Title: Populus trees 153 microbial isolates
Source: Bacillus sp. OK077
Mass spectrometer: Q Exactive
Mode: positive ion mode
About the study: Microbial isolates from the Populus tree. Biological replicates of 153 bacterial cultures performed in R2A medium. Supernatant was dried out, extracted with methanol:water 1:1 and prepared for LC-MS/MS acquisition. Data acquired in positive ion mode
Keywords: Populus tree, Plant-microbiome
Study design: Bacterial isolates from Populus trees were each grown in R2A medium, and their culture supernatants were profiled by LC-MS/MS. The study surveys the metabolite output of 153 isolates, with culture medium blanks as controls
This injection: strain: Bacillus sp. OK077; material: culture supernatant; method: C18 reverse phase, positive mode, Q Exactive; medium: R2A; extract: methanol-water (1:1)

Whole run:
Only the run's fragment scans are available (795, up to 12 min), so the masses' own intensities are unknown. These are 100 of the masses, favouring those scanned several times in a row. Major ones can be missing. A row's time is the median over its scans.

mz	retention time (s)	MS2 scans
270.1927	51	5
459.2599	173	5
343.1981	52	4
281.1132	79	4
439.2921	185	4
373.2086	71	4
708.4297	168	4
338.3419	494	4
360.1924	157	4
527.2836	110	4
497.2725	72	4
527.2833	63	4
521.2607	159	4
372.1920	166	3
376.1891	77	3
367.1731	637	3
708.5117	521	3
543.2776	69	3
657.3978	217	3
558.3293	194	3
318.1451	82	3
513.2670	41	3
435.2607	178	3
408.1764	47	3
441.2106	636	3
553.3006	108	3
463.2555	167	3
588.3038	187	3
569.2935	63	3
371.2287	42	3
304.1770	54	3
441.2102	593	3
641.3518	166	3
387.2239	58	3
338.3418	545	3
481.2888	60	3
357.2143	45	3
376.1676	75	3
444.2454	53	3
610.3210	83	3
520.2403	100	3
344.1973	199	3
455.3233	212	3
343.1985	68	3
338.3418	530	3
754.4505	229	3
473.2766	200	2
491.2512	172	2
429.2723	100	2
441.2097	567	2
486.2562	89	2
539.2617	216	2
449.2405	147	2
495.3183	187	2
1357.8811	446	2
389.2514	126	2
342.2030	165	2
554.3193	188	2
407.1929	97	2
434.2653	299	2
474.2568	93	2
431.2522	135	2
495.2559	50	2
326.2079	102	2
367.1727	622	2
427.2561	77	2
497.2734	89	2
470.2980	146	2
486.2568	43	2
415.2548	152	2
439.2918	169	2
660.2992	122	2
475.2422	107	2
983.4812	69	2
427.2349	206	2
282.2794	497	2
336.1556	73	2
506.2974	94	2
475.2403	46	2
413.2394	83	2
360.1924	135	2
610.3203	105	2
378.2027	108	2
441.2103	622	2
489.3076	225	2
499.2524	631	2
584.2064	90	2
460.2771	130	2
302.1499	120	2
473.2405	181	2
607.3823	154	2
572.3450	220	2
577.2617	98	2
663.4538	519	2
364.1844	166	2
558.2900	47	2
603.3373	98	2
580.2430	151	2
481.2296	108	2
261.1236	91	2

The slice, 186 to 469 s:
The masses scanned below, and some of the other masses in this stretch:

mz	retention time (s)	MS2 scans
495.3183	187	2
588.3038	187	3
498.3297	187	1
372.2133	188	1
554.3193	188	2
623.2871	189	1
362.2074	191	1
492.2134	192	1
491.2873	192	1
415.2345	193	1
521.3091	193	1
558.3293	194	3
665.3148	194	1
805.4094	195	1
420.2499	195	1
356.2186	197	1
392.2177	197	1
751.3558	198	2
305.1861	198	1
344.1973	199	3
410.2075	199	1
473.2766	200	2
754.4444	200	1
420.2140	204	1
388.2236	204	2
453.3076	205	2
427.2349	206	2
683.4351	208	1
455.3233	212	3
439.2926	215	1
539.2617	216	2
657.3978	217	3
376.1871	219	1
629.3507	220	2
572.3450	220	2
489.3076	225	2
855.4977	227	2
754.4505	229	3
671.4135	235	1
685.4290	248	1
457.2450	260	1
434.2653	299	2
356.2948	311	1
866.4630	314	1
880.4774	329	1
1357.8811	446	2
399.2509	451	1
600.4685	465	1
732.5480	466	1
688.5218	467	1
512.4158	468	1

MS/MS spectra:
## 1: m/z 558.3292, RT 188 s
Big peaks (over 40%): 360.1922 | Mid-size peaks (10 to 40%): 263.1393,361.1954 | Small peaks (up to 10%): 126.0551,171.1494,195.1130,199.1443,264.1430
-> [M+H]+ of C29H43N5O6; probably CC(C)C(N)C(=O)NC(C(=O)N1CCCC1C(=O)N1CCCC1C(=O)NC(Cc1ccccc1)C(=O)O)C(C)C or a near isomer. Class: Polypeptides.
Assigned peaks: 360.1922 = C19H26N3O4+; 263.1393 = C14H19N2O3+; 195.1130 = C10H15N2O2+

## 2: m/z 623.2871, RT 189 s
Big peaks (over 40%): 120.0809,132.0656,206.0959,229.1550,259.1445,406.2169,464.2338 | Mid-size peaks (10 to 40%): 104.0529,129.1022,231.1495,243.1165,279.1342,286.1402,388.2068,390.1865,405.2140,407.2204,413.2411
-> Small ions: 132.0656 C5H10NO3+.

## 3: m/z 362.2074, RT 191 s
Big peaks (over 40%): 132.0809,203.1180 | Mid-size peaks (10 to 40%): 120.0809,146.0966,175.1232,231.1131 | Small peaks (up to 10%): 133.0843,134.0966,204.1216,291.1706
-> Ion C19H28N3O4+, likely [M+H]+ of C19H27N3O4; structure open.
Assigned peaks: 291.1706 = C16H23N2O3+; 231.1131 = C13H15N2O2+; 203.1180 = C12H15N2O+; 175.1232 = C11H15N2+; 146.0966 = C10H12N+; 132.0809 = C9H10N+

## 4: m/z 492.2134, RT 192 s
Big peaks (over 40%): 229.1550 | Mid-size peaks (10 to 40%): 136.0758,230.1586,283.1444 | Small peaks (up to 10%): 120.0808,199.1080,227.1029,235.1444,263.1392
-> Tentatively Tyr-Phe-Tyr, NC(Cc1ccc(O)cc1)C(=O)NC(Cc1ccccc1)C(=O)NC(Cc1ccc(O)cc1)C(=O)O or a related isomer (C27H29N3O6, [M+H]+). Class: Polypeptides.
Assigned peaks: 283.1444 = C17H19N2O2+; 235.1444 = C13H19N2O2+; 229.1550 = C11H21N2O3+; 227.1029 = C10H15N2O4+; 136.0758 = C8H10NO+
Possible structures for C27H29N3O6 [M+H]+ (probability): 0.27 Tyr-Phe-Tyr, NC(Cc1ccc(O)cc1)C(=O)NC(Cc1ccccc1)C(=O)NC(Cc1ccc(O)cc1)C(=O)O; 0.09 Phe-Tyr-Tyr, NC(Cc1ccccc1)C(=O)NC(Cc1ccc(O)cc1)C(=O)NC(Cc1ccc(O)cc1)C(=O)O; 0.64 not listed

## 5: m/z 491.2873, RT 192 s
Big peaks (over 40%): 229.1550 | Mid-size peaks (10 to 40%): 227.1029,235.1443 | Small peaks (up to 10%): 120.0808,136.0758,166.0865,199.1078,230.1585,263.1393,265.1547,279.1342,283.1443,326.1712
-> Ion C25H39N4O6+, likely [M+H]+ of C25H38N4O6; structure open.
Assigned peaks: 235.1443 = C13H19N2O2+; 229.1550 = C11H21N2O3+; 227.1029 = C10H15N2O4+; 199.1078 = C9H15N2O3+; 136.0758 = C8H10NO+

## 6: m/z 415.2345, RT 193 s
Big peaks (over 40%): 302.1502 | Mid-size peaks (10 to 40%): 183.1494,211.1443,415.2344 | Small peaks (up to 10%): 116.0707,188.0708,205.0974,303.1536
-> Ion C22H31N4O4+, likely [M+H]+ of C22H30N4O4; structure open. Class: Carboxylic acids and derivatives.
Assigned peaks: 415.2344 = C22H31N4O4+ (precursor); 302.1502 = C16H20N3O3+; 211.1443 = C11H19N2O2+; 205.0974 = C11H13N2O2+; 188.0708 = C11H10NO2+; 183.1494 = C10H19N2O+
Possible structures for C22H30N4O4 [M+H]+ (probability): 0.11 CC(C)CC(N)C(=O)N1CCCC1C(=O)NC(Cc1c[nH]c2ccccc12)C(=O)O; 0.06 CCC(C)C(N)C(=O)N1CCCC1C(=O)NC(Cc1c[nH]c2ccccc12)C(=O)O; 0.83 not listed

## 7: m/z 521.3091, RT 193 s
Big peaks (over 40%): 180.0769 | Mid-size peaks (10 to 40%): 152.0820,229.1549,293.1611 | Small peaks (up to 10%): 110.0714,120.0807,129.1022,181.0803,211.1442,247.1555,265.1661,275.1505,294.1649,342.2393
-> Ion C25H41N6O6+, likely [M+H]+ of C25H40N6O6; structure open. A better scan would help confirm this.
Assigned peaks: 342.2393 = C17H32N3O4+; 293.1611 = C14H21N4O3+; 275.1505 = C14H19N4O2+; 265.1661 = C13H21N4O2+; 229.1549 = C11H21N2O3+; 180.0769 = C8H10N3O2+; 152.0820 = C7H10N3O+; 110.0714 = C5H8N3+

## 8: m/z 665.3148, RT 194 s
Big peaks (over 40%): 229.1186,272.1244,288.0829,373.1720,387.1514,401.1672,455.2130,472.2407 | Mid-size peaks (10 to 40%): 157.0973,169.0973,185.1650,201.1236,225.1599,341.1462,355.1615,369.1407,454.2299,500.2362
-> Candidate ion formulas, none certain: C30H45N6O11+, score 0.09. Small ions: 169.0973 C8H13N2O2+, 157.0973 C7H13N2O2+.

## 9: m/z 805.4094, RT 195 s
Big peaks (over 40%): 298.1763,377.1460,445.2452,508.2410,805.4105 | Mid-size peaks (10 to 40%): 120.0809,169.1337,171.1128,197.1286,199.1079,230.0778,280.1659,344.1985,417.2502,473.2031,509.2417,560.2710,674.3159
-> Ion formula probably C37H57N8O12+.
Assigned peaks: 805.4105 = C37H57N8O12+ (precursor); 298.1763 = C14H24N3O4+; 280.1659 = C14H22N3O3+; 199.1079 = C9H15N2O3+; 197.1286 = C10H17N2O2+; 171.1128 = C8H15N2O2+; 169.1337 = C9H17N2O+

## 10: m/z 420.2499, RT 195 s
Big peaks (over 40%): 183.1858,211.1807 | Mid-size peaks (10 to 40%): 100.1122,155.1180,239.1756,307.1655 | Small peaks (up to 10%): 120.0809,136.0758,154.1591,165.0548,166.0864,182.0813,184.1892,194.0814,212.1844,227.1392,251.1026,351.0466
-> Ion formula probably C22H34N3O5+.
Assigned peaks: 307.1655 = C16H23N2O4+; 251.1026 = C12H15N2O4+; 239.1756 = C13H23N2O2+; 211.1807 = C12H23N2O+; 183.1858 = C11H23N2+; 182.0813 = C9H12NO3+; 155.1180 = C8H15N2O+; 136.0758 = C8H10NO+; 100.1122 = C6H14N+

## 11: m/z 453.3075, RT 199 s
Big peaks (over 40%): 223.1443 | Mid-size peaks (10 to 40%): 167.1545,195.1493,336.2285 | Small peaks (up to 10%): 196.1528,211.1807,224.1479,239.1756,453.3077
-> Ion C23H41N4O5+, likely [M+H]+ of C23H40N4O5; structure open.
Assigned peaks: 453.3077 = C23H41N4O5+ (precursor); 336.2285 = C18H30N3O3+; 223.1443 = C12H19N2O2+; 195.1493 = C11H19N2O+; 167.1545 = C10H19N2+

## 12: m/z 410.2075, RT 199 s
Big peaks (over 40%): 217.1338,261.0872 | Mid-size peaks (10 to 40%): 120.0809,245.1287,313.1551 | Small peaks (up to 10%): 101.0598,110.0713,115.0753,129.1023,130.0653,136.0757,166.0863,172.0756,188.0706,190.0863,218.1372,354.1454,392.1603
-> Tentatively Pro-Phe-Phe, O=C(O)C(Cc1ccccc1)NC(=O)C(Cc1ccccc1)NC(=O)C1CCCN1 or a related isomer (C23H27N3O4, [M+H]+). Class: Carboxylic acids and derivatives.
Assigned peaks: 354.1454 = C19H20N3O4+; 313.1551 = C18H21N2O3+; 261.0872 = C13H13N2O4+; 245.1287 = C14H17N2O2+; 217.1338 = C13H17N2O+; 190.0863 = C11H12NO2+; 188.0706 = C11H10NO2+; 172.0756 = C11H10NO+; 166.0863 = C9H12NO2+; 136.0757 = C8H10NO+; 130.0653 = C9H8N+; 115.0753 = C6H11O2+; 110.0713 = C5H8N3+; 101.0598 = C5H9O2+
Possible structures for C23H27N3O4 [M+H]+ (probability): 0.37 Pro-Phe-Phe, O=C(O)C(Cc1ccccc1)NC(=O)C(Cc1ccccc1)NC(=O)C1CCCN1; 0.63 not listed

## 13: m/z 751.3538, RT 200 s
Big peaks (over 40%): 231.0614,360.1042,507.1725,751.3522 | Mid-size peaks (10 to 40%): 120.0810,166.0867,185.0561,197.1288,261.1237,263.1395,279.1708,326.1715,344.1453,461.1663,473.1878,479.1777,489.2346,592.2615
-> Ion C34H51N6O13+, likely [M+H]+ of C34H50N6O13; structure open. A better scan would help confirm this.
Assigned peaks: 751.3522 = C34H51N6O13+ (precursor); 592.2615 = C27H38N5O10+; 507.1725 = C22H27N4O10+; 473.1878 = C19H29N4O10+; 360.1042 = C13H18N3O9+; 344.1453 = C14H22N3O7+; 326.1715 = C15H24N3O5+; 279.1708 = C15H23N2O3+; 263.1395 = C14H19N2O3+; 261.1237 = C14H17N2O3+; 231.0614 = C8H11N2O6+; 197.1288 = C10H17N2O2+; 185.0561 = C7H9N2O4+; 166.0867 = C9H12NO2+

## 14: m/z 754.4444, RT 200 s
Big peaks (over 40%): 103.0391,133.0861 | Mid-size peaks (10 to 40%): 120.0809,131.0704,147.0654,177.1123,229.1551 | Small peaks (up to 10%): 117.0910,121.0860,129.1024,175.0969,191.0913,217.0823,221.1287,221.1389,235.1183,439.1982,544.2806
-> Ion formula probably C32H68NO18+.
Assigned peaks: 235.1183 = C10H19O6+; 221.1389 = C10H21O5+; 191.0913 = C8H15O5+; 177.1123 = C8H17O4+; 175.0969 = C8H15O4+; 147.0654 = C6H11O4+; 133.0861 = C6H13O3+; 131.0704 = C6H11O3+; 117.0910 = C6H13O2+; 103.0391 = C4H7O3+

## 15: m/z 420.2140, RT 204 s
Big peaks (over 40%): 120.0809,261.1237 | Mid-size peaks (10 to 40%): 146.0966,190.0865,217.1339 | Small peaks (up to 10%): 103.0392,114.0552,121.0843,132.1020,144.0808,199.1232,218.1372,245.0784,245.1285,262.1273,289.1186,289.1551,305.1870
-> Ion C21H30N3O6+, likely [M+H]+ of C21H29N3O6; structure open.
Assigned peaks: 261.1237 = C14H17N2O3+; 245.1285 = C14H17N2O2+; 217.1339 = C13H17N2O+; 190.0865 = C11H12NO2+; 146.0966 = C10H12N+; 132.1020 = C6H14NO2+; 114.0552 = C5H8NO2+

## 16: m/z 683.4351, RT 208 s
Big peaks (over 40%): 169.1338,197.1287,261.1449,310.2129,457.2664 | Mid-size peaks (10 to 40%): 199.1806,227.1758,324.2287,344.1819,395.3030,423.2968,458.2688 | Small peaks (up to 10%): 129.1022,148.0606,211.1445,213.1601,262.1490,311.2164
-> Ion C33H59N6O9+, likely [M+H]+ of C33H58N6O9; structure open. A better scan would help confirm this.
Assigned peaks: 457.2664 = C21H37N4O7+; 395.3030 = C21H39N4O3+; 344.1819 = C15H26N3O6+; 324.2287 = C17H30N3O3+; 310.2129 = C16H28N3O3+; 261.1449 = C11H21N2O5+; 227.1758 = C12H23N2O2+; 213.1601 = C11H21N2O2+; 211.1445 = C11H19N2O2+; 199.1806 = C11H23N2O+; 197.1287 = C10H17N2O2+; 169.1338 = C9H17N2O+; 148.0606 = C5H10NO4+

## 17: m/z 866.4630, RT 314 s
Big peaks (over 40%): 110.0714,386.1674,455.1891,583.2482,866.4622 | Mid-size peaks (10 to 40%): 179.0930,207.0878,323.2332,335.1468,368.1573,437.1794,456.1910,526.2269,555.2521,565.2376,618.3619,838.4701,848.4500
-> Neutral losses: CO to 838.4701. Small ions: 110.0714 C5H8N3+.

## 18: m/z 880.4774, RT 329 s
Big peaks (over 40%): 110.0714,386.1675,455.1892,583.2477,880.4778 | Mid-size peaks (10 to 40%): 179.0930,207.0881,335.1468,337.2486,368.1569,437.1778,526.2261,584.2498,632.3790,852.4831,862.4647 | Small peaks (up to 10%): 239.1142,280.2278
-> Neutral losses: CO to 852.4831. Small ions: 110.0714 C5H8N3+.

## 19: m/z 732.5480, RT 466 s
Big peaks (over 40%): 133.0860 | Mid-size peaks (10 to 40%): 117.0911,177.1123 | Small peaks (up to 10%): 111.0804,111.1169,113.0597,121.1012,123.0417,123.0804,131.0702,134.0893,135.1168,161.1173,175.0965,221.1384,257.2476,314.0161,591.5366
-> Tentatively CCCCCCCCCCCCOCCOCCOCCOCCOCCOCCOCCOCCOCCOCCOCCOCCO or a related isomer (C36H74O13, [M+NH4]+). Class: Organooxygen compounds.
Assigned peaks: 257.2476 = C16H33O2+; 177.1123 = C8H17O4+; 175.0965 = C8H15O4+; 133.0860 = C6H13O3+; 131.0702 = C6H11O3+; 123.0804 = C8H11O+; 117.0911 = C6H13O2+; 113.0597 = C6H9O2+; 111.0804 = C7H11O+

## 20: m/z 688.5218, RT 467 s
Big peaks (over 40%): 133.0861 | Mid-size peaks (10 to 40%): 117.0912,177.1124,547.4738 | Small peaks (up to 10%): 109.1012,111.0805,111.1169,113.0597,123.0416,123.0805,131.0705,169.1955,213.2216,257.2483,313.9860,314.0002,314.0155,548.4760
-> Tentatively CCCCCCCCCCCCOCCOCCOCCOCCOCCOCCOCCOCCOCCOCCOCCO or a related isomer (C34H70O12, [M+NH4]+). Class: Organooxygen compounds.
Assigned peaks: 257.2483 = C16H33O2+; 213.2216 = C14H29O+; 177.1124 = C8H17O4+; 169.1955 = C12H25+; 133.0861 = C6H13O3+; 131.0705 = C6H11O3+; 123.0805 = C8H11O+; 117.0912 = C6H13O2+; 111.1169 = C8H15+

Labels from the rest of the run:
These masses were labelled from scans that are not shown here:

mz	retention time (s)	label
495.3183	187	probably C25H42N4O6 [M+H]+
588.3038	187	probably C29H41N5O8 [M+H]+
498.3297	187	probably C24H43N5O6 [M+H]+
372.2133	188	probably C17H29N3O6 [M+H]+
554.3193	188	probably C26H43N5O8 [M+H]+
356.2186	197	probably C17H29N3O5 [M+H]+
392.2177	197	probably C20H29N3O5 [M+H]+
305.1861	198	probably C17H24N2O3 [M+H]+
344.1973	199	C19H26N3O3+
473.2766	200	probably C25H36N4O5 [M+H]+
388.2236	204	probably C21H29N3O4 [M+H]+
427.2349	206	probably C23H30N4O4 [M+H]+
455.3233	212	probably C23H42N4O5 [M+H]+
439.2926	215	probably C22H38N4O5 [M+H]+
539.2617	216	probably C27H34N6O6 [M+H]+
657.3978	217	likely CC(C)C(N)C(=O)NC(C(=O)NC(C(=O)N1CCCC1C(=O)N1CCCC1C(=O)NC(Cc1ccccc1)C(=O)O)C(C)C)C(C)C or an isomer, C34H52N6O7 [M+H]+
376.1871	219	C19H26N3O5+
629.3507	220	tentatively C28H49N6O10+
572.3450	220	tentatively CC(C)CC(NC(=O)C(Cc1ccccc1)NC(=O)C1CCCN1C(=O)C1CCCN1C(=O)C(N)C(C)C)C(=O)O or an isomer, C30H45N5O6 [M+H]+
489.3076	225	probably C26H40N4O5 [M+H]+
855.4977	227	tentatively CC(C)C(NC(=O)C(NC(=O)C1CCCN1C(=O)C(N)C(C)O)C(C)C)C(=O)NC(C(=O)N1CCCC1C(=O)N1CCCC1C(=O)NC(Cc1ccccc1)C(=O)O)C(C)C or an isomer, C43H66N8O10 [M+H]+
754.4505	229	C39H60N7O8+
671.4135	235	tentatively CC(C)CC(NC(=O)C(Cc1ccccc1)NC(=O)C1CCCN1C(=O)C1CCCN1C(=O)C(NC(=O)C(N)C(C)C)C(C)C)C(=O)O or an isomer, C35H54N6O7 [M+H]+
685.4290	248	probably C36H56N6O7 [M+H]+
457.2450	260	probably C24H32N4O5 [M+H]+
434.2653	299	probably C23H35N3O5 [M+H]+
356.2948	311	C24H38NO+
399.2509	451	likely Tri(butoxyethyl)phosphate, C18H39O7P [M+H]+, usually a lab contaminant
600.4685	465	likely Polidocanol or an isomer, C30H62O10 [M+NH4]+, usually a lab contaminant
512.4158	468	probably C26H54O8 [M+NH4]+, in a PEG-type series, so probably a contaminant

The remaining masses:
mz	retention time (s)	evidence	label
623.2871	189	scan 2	unassigned
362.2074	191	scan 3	probably C19H27N3O4 [M+H]+
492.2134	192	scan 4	tentatively Tyr-Phe-Tyr or an isomer, C27H29N3O6 [M+H]+
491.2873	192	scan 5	probably C25H38N4O6 [M+H]+
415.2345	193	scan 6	probably C22H30N4O4 [M+H]+
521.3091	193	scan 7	probably C25H40N6O6 [M+H]+
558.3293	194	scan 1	likely CC(C)C(N)C(=O)NC(C(=O)N1CCCC1C(=O)N1CCCC1C(=O)NC(Cc1ccccc1)C(=O)O)C(C)C or an isomer, C29H43N5O6 [M+H]+
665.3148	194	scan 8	unassigned
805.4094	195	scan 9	tentatively C37H57N8O12+
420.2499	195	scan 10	tentatively C22H34N3O5+
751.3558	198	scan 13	probably C34H50N6O13 [M+H]+
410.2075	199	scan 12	tentatively Pro-Phe-Phe or an isomer, C23H27N3O4 [M+H]+
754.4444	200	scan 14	tentatively C32H68NO18+
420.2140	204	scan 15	probably C21H29N3O6 [M+H]+
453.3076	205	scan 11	probably C23H40N4O5 [M+H]+
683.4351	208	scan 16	probably C33H58N6O9 [M+H]+
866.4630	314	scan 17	unassigned
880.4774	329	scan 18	unassigned
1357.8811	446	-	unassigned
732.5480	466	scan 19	tentatively CCCCCCCCCCCCOCCOCCOCCOCCOCCOCCOCCOCCOCCOCCOCCOCCO or an isomer, C36H74O13 [M+NH4]+, usually a lab contaminant
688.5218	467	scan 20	tentatively CCCCCCCCCCCCOCCOCCOCCOCCOCCOCCOCCOCCOCCOCCOCCO or an isomer, C34H70O12 [M+NH4]+, usually a lab contaminant